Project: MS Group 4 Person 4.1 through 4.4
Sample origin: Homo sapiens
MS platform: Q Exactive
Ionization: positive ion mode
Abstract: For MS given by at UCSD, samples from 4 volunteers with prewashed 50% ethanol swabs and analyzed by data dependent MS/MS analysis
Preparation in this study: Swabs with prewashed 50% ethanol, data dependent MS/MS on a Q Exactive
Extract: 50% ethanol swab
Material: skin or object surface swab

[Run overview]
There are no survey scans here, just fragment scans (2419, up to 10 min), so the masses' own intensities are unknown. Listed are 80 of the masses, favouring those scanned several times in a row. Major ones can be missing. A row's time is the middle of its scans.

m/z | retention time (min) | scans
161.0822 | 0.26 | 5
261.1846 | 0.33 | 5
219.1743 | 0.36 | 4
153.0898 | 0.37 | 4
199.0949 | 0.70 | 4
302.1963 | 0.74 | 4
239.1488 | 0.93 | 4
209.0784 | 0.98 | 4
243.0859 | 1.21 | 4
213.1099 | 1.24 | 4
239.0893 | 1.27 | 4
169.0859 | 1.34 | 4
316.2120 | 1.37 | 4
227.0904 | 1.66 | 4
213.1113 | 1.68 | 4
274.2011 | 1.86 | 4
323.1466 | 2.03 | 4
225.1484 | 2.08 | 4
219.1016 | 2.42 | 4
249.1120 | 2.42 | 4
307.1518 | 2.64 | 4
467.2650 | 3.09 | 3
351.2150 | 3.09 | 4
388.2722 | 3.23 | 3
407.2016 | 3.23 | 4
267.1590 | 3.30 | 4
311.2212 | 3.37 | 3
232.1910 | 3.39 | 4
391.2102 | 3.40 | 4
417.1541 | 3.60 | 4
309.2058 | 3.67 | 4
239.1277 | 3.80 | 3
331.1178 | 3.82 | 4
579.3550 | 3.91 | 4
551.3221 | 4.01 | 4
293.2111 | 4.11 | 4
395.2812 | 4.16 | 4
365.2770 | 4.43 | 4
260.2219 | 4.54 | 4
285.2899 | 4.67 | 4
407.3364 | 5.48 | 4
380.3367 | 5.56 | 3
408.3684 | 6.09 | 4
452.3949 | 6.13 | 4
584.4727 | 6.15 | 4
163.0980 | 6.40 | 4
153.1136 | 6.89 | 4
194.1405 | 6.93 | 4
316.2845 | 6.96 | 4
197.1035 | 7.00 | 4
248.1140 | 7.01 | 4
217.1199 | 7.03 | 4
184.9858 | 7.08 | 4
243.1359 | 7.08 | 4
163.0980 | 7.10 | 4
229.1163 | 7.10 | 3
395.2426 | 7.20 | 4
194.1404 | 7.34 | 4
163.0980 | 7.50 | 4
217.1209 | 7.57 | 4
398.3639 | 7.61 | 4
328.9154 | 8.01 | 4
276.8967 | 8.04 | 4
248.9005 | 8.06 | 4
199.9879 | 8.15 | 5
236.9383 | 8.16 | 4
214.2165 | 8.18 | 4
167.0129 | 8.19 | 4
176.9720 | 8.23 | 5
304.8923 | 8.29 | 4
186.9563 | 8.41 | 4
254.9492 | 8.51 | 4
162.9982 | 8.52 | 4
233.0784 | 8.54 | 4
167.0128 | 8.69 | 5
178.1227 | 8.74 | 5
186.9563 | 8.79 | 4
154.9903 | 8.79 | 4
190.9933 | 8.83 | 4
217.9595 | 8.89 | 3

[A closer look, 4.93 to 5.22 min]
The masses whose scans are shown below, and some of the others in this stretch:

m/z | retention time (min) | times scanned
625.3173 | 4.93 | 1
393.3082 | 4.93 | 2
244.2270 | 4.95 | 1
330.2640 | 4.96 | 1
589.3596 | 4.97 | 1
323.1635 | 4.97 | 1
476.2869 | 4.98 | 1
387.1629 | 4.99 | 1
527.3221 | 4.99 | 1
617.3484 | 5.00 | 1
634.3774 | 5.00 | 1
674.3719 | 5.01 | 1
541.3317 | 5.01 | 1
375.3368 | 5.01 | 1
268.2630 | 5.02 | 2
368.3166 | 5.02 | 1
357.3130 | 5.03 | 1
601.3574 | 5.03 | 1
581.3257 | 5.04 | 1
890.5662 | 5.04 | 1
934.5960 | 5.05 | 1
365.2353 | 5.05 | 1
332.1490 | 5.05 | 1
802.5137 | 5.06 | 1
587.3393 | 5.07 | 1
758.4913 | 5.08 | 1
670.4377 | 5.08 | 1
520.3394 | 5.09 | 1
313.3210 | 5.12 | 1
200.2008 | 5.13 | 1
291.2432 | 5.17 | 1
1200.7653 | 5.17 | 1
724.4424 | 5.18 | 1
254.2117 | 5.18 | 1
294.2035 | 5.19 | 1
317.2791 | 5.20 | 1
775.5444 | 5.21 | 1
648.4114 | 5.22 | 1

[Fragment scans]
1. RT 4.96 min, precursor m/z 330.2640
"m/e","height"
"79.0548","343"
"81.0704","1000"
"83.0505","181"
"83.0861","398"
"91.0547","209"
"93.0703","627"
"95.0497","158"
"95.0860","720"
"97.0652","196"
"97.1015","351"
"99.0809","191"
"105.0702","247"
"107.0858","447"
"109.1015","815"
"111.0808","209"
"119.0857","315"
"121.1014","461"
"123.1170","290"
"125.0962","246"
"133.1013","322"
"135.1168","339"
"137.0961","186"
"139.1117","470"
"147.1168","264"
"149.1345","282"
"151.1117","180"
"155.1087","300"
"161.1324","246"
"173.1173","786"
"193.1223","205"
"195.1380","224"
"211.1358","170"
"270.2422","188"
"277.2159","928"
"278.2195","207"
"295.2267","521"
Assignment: Ion C18H36NO4+, likely [M+NH4]+ of C18H32O4; structure open. (p = 0.96).
Assigned peaks: 295.2267 = C18H31O3+; 277.2159 = C18H29O2+; 270.2422 = C16H32NO2+; 173.1173 = C9H17O3+; 161.1324 = C12H17+; 151.1117 = C10H15O+; 147.1168 = C11H15+; 139.1117 = C9H15O+; 137.0961 = C9H13O+; 135.1168 = C10H15+; 133.1013 = C10H13+; 125.0962 = C8H13O+; 123.1170 = C9H15+; 121.1014 = C9H13+; 119.0857 = C9H11+; 111.0808 = C7H11O+; 109.1015 = C8H13+; 107.0858 = C8H11+; 105.0702 = C8H9+; 99.0809 = C6H11O+; 97.1015 = C7H13+; 97.0652 = C6H9O+; 95.0860 = C7H11+; 95.0497 = C6H7O+; 93.0703 = C7H9+; 91.0547 = C7H7+; 83.0861 = C6H11+; 81.0704 = C6H9+; 79.0548 = C6H7+

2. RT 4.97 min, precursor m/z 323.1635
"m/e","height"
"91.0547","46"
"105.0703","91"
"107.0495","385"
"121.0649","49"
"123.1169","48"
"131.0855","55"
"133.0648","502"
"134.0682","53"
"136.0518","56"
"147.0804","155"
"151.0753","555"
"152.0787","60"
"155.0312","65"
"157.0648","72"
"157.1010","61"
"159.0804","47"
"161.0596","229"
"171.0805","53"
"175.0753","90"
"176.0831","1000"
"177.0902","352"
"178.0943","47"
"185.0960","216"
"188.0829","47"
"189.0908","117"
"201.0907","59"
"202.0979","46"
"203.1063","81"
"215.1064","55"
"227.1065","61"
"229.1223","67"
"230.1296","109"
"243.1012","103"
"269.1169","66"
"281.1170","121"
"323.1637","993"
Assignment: Level 4: C21H23O3+.
Assigned peaks: 323.1637 = precursor; 281.1170 = C18H17O3+; 269.1169 = C17H17O3+; 243.1012 = C15H15O3+; 230.1296 = C15H18O2+•; 229.1223 = C15H17O2+; 227.1065 = C15H15O2+; 215.1064 = C14H15O2+; 203.1063 = C13H15O2+; 201.0907 = C13H13O2+; 189.0908 = C12H13O2+; 185.0960 = C13H13O+; 176.0831 = C11H12O2+•; 175.0753 = C11H11O2+; 171.0805 = C12H11O+; 161.0596 = C10H9O2+; 159.0804 = C11H11O+; 157.1010 = C12H13+; 157.0648 = C11H9O+; 151.0753 = C9H11O2+; 147.0804 = C10H11O+; 133.0648 = C9H9O+; 131.0855 = C10H11+; 123.1169 = C9H15+; 121.0649 = C8H9O+; 107.0495 = C7H7O+; 105.0703 = C8H9+; 91.0547 = C7H7+

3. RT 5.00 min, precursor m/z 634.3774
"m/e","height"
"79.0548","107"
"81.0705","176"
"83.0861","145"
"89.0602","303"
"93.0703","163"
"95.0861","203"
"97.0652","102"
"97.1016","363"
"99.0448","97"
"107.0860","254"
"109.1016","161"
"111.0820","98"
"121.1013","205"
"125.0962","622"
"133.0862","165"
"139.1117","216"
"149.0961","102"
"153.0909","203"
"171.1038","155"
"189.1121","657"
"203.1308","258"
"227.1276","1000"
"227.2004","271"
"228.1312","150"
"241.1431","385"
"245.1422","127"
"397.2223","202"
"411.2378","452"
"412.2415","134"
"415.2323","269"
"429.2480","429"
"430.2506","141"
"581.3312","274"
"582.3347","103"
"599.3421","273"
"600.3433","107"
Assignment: Composition C31H56NO12+; not identified further. (p = 0.99).
Assigned peaks: 599.3421 = C31H51O11+; 581.3312 = C31H49O10+; 429.2480 = C22H37O8+; 415.2323 = C21H35O8+; 411.2378 = C22H35O7+; 397.2223 = C21H33O7+; 245.1422 = C15H19NO2+•; 241.1431 = C13H21O4+; 227.2004 = C14H27O2+; 227.1276 = C12H19O4+; 203.1308 = C13H17NO+•; 189.1121 = C9H17O4+; 171.1038 = C12H13N+•; 153.0909 = C9H13O2+; 149.0961 = C10H13O+; 139.1117 = C9H15O+; 133.0862 = C6H13O3+; 125.0962 = C8H13O+; 121.1013 = C9H13+; 109.1016 = C8H13+; 107.0860 = C8H11+; 99.0448 = C5H7O2+; 97.1016 = C7H13+; 97.0652 = C6H9O+; 95.0861 = C7H11+; 93.0703 = C7H9+; 89.0602 = C4H9O2+; 83.0861 = C6H11+; 81.0705 = C6H9+; 79.0548 = C6H7+

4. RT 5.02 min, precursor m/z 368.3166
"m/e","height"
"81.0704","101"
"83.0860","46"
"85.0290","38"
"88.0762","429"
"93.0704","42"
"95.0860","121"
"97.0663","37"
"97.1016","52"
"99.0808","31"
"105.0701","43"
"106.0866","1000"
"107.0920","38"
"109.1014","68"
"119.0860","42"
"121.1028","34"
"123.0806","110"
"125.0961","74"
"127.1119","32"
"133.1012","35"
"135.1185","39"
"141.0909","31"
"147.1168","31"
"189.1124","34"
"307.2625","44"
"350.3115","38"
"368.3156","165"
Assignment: Tentatively the lipid FA 18:2 amide of diethanolamine (C22H41NO3, [M+H]+). (p = 0.66).
Assigned peaks: 368.3156 = precursor; 307.2625 = C20H35O2+; 125.0961 = C8H13O+; 123.0806 = C8H11O+; 119.0860 = C9H11+; 109.1014 = C8H13+; 106.0866 = C4H12NO2+; 105.0701 = C8H9+; 97.1016 = C7H13+; 95.0860 = C7H11+; 93.0704 = C7H9+; 88.0762 = C4H10NO+; 83.0860 = C6H11+; 81.0704 = C6H9+

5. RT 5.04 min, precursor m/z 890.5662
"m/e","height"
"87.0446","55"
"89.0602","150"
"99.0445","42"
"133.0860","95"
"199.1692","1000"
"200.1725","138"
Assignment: Best ion formula, uncertain: C40H85NNaO18+. Another ion of the same compound would help confirm this. (p = 0.58).
Assigned peaks: 199.1692 = C12H23O2+; 133.0860 = C6H13O3+; 99.0445 = C5H7O2+; 89.0602 = C4H9O2+; 87.0446 = C4H7O2+

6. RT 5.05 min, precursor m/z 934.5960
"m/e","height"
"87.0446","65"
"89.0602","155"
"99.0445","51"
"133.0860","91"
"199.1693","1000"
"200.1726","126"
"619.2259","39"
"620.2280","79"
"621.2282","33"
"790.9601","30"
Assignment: Best ion formula, uncertain: C42H89NNaO19+. Another ion of the same compound would help confirm this. (p = 0.51).
Assigned peaks: 199.1693 = C12H23O2+; 133.0860 = C6H13O3+; 99.0445 = C5H7O2+; 89.0602 = C4H9O2+; 87.0446 = C4H7O2+

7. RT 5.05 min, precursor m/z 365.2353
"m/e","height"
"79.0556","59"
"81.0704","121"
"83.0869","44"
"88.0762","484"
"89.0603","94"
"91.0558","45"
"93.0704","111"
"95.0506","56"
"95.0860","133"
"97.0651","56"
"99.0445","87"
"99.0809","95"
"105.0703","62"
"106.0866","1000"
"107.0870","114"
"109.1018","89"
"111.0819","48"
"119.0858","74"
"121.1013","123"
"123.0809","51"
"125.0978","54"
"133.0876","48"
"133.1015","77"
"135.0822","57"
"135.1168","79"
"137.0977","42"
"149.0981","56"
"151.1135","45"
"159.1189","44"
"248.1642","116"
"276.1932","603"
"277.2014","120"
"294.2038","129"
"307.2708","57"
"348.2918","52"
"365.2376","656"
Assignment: Fragments with one fitting formula: 135.1168 C10H15+, 133.1015 C10H13+, 123.0809 C8H11O+, 121.1013 C9H13+, 119.0858 C9H11+, 109.1018 C8H13+, 106.0866 C4H12NO2+, 105.0703 C8H9+, 99.0809 C6H11O+, 99.0445 C5H7O2+, 97.0651 C6H9O+, 95.0860 C7H11+, 93.0704 C7H9+, 89.0603 C4H9O2+, 88.0762 C4H10NO+, 81.0704 C6H9+.

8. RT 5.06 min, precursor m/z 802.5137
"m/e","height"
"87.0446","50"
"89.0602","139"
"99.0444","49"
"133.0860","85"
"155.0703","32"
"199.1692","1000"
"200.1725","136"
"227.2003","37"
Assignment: Best ion formula, uncertain: C36H77NNaO16+. Another ion of the same compound would help confirm this. (p = 0.57).
Assigned peaks: 199.1692 = C12H23O2+; 133.0860 = C6H13O3+; 99.0444 = C5H7O2+; 89.0602 = C4H9O2+; 87.0446 = C4H7O2+

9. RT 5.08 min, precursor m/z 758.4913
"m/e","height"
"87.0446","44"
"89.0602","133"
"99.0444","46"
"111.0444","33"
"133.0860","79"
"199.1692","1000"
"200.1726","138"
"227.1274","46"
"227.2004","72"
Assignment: Ion C36H72NO15+, likely [M+NH4]+ of C36H68O15; structure open. (p = 0.94).
Candidates for C36H68O15 [M+NH4]+, with the chance of each: 0.43 CCCCCCCCCC(=O)OCCOCCOCCOCCOCCOCCOCCOCCOCCOCCOC(=O)CCCCC(=O)O; 0.57 not listed
Assigned peaks: 227.2004 = C14H27O2+; 227.1274 = C12H19O4+; 199.1692 = C12H23O2+; 133.0860 = C6H13O3+; 99.0444 = C5H7O2+; 89.0602 = C4H9O2+; 87.0446 = C4H7O2+

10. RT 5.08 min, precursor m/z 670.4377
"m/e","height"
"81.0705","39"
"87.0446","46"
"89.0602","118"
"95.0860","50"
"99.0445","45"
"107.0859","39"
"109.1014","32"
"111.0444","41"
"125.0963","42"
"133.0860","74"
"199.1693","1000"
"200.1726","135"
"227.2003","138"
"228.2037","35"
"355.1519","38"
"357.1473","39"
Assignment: Ion C32H64NO13+, likely [M+NH4]+ of C32H60O13; structure open. (p = 0.92).
Candidates for C32H60O13 [M+NH4]+, with the chance of each: 0.08 CCCCCCCCCC(=O)OCCOCCOCCOCCOCCOCCOCCOCCOC(=O)CCCCC(=O)O; 0.05 CCCCCCCCCC(=O)OCCOCCOCCOCCOCCOCCOCCOCCOC1COC2C(O)COC12 (in silico); 0.87 not listed
Assigned peaks: 227.2003 = C14H27O2+; 199.1693 = C12H23O2+; 133.0860 = C6H13O3+; 125.0963 = C8H13O+; 111.0444 = C6H7O2+; 99.0445 = C5H7O2+; 95.0860 = C7H11+; 89.0602 = C4H9O2+; 87.0446 = C4H7O2+

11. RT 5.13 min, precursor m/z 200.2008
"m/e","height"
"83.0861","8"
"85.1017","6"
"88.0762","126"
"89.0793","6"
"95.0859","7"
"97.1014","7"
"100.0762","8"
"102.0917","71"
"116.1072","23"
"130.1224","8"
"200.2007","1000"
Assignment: [M+H]+ of C12H25NO; probably Dodecanamide, CCCCCCCCCCCC(N)=O or a near isomer. (p = 0.82).
Assigned peaks: 200.2007 = precursor; 130.1224 = C7H16NO+; 116.1072 = C6H14NO+; 102.0917 = C5H12NO+; 100.0762 = C5H10NO+; 97.1014 = C7H13+; 95.0859 = C7H11+; 88.0762 = C4H10NO+; 85.1017 = C6H13+; 83.0861 = C6H11+

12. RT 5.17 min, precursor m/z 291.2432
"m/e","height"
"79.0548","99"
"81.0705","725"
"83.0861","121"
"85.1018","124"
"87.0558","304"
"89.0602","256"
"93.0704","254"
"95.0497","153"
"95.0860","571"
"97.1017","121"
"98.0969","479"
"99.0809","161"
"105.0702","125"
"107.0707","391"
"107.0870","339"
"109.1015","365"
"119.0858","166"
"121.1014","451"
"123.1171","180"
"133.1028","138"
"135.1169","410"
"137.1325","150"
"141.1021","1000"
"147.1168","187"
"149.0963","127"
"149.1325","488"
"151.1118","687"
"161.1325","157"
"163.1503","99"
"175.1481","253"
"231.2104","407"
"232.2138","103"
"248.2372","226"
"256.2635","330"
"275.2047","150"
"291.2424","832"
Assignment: Best ion formula, uncertain: C18H31N2O+. (p = 0.89).
Assigned peaks: 291.2424 = precursor; 248.2372 = C17H30N+; 231.2104 = C17H27+; 175.1481 = C13H19+; 161.1325 = C12H17+; 151.1118 = C10H15O+; 149.1325 = C11H17+; 149.0963 = C10H13O+; 147.1168 = C11H15+; 141.1021 = C7H13N2O+; 137.1325 = C10H17+; 135.1169 = C10H15+; 123.1171 = C9H15+; 121.1014 = C9H13+; 119.0858 = C9H11+; 109.1015 = C8H13+; 105.0702 = C8H9+; 99.0809 = C6H11O+; 98.0969 = C6H12N+; 97.1017 = C7H13+; 95.0860 = C7H11+; 95.0497 = C6H7O+; 93.0704 = C7H9+; 87.0558 = C3H7N2O+; 85.1018 = C6H13+; 83.0861 = C6H11+; 81.0705 = C6H9+; 79.0548 = C6H7+

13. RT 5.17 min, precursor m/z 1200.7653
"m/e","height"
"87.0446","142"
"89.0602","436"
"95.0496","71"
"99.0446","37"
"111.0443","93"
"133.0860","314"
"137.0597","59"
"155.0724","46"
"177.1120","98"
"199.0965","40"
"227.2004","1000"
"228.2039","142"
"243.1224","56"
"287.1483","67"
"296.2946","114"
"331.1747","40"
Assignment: Fragments with one fitting formula: 133.0860 C6H13O3+, 111.0443 C6H7O2+, 95.0496 C6H7O+, 89.0602 C4H9O2+, 87.0446 C4H7O2+. Possible markers: 133.0860 (polyethylene glycol unit), 89.0602 (polyethylene glycol unit).

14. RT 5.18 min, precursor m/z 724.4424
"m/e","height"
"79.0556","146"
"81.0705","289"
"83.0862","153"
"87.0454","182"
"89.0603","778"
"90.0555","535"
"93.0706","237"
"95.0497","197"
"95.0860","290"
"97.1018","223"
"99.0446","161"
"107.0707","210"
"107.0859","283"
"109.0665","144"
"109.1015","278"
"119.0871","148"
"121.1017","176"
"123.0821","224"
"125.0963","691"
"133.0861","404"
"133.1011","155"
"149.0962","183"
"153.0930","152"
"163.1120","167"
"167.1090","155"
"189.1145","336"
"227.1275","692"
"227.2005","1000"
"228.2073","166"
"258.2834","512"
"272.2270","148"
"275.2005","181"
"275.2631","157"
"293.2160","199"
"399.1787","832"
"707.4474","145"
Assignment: Fragments with one fitting formula: 163.1120 C11H15O+, 149.0962 C10H13O+, 133.1011 C10H13+, 133.0861 C6H13O3+, 125.0963 C8H13O+, 121.1017 C9H13+, 109.1015 C8H13+, 107.0859 C8H11+, 107.0707 C4H11O3+, 99.0446 C5H7O2+, 97.1018 C7H13+, 95.0860 C7H11+, 95.0497 C6H7O+, 93.0706 C7H9+, 90.0555 C3H8NO2+, 89.0603 C4H9O2+, 83.0862 C6H11+, 81.0705 C6H9+. Possible markers: 133.0861 (polyethylene glycol unit), 89.0603 (polyethylene glycol unit).

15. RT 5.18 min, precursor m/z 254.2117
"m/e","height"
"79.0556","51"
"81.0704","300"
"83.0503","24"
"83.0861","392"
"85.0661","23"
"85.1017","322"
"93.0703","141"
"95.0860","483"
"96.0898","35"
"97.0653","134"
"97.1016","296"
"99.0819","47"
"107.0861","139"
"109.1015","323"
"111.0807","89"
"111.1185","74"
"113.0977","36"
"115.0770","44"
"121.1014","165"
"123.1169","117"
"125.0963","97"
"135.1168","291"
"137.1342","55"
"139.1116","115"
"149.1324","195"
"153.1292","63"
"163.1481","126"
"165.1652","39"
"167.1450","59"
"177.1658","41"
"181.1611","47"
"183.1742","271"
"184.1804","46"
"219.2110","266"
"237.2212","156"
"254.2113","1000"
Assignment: Best ion formula, uncertain: C15H28NO2+. (p = 0.90).
Assigned peaks: 254.2113 = precursor; 183.1742 = C12H23O+; 163.1481 = C12H19+; 149.1324 = C11H17+; 139.1116 = C9H15O+; 135.1168 = C10H15+; 125.0963 = C8H13O+; 123.1169 = C9H15+; 121.1014 = C9H13+; 111.0807 = C7H11O+; 109.1015 = C8H13+; 107.0861 = C8H11+; 97.1016 = C7H13+; 97.0653 = C6H9O+; 95.0860 = C7H11+; 93.0703 = C7H9+; 85.1017 = C6H13+; 83.0861 = C6H11+; 81.0704 = C6H9+

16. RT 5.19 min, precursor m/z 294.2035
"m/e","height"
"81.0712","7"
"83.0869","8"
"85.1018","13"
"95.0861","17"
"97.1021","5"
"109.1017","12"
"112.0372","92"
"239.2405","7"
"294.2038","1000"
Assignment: Best ion formula, uncertain: C15H29NNaO3+. This scan alone may not settle the call. (p = 0.85).
Candidates for C15H29NO3 [M+Na]+, with the chance of each: 0.09 N-Dodecanoyl-N-methylglycine, CCCCCCCCCCCC(=O)N(C)CC(=O)O; 0.09 2-(dodecanoylamino)propanoic acid, CCCCCCCCCCCC(=O)NC(C)C(=O)O; 0.82 not listed
Assigned peaks: 294.2038 = precursor; 112.0372 = C3H7NNaO2+; 109.1017 = C8H13+; 97.1021 = C7H13+; 95.0861 = C7H11+; 85.1018 = C6H13+

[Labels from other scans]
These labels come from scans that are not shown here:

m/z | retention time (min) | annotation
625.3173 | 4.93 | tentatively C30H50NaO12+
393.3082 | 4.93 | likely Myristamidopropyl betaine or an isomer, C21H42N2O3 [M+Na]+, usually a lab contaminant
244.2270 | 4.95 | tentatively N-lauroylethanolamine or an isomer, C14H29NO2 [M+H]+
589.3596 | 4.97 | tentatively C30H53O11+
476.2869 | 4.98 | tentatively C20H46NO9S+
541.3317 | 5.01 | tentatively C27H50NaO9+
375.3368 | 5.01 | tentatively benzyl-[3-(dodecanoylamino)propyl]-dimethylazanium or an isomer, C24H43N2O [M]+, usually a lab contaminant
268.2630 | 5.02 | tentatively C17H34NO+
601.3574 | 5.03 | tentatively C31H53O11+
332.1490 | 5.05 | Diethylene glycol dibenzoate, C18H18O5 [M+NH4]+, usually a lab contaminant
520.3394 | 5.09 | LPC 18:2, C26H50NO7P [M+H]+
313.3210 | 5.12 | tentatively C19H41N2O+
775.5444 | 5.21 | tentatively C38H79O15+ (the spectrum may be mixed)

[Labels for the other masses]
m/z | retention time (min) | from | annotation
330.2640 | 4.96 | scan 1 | probably C18H32O4 [M+NH4]+
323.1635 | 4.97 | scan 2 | C21H23O3+
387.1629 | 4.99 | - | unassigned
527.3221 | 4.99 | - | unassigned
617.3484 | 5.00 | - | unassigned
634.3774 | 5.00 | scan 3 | C31H56NO12+
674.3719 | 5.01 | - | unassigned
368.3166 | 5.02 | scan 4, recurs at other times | tentatively FA 18:2 amide of diethanolamine, C22H41NO3 [M+H]+, usually a lab contaminant (perhaps background, or a peak's tail)
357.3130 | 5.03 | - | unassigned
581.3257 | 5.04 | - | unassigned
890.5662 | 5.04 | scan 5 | tentatively C40H85NNaO18+
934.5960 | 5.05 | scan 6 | tentatively C42H89NNaO19+
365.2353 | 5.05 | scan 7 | unassigned
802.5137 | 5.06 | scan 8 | tentatively C36H77NNaO16+
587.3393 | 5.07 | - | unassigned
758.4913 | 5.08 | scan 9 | probably C36H68O15 [M+NH4]+
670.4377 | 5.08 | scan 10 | probably C32H60O13 [M+NH4]+
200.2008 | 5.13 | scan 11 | likely Dodecanamide or an isomer, C12H25NO [M+H]+, usually a lab contaminant
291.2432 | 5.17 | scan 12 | tentatively C18H31N2O+
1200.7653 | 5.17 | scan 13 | unassigned
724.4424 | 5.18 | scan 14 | unassigned
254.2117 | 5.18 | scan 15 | tentatively C15H28NO2+
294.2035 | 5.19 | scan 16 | tentatively C15H29NNaO3+
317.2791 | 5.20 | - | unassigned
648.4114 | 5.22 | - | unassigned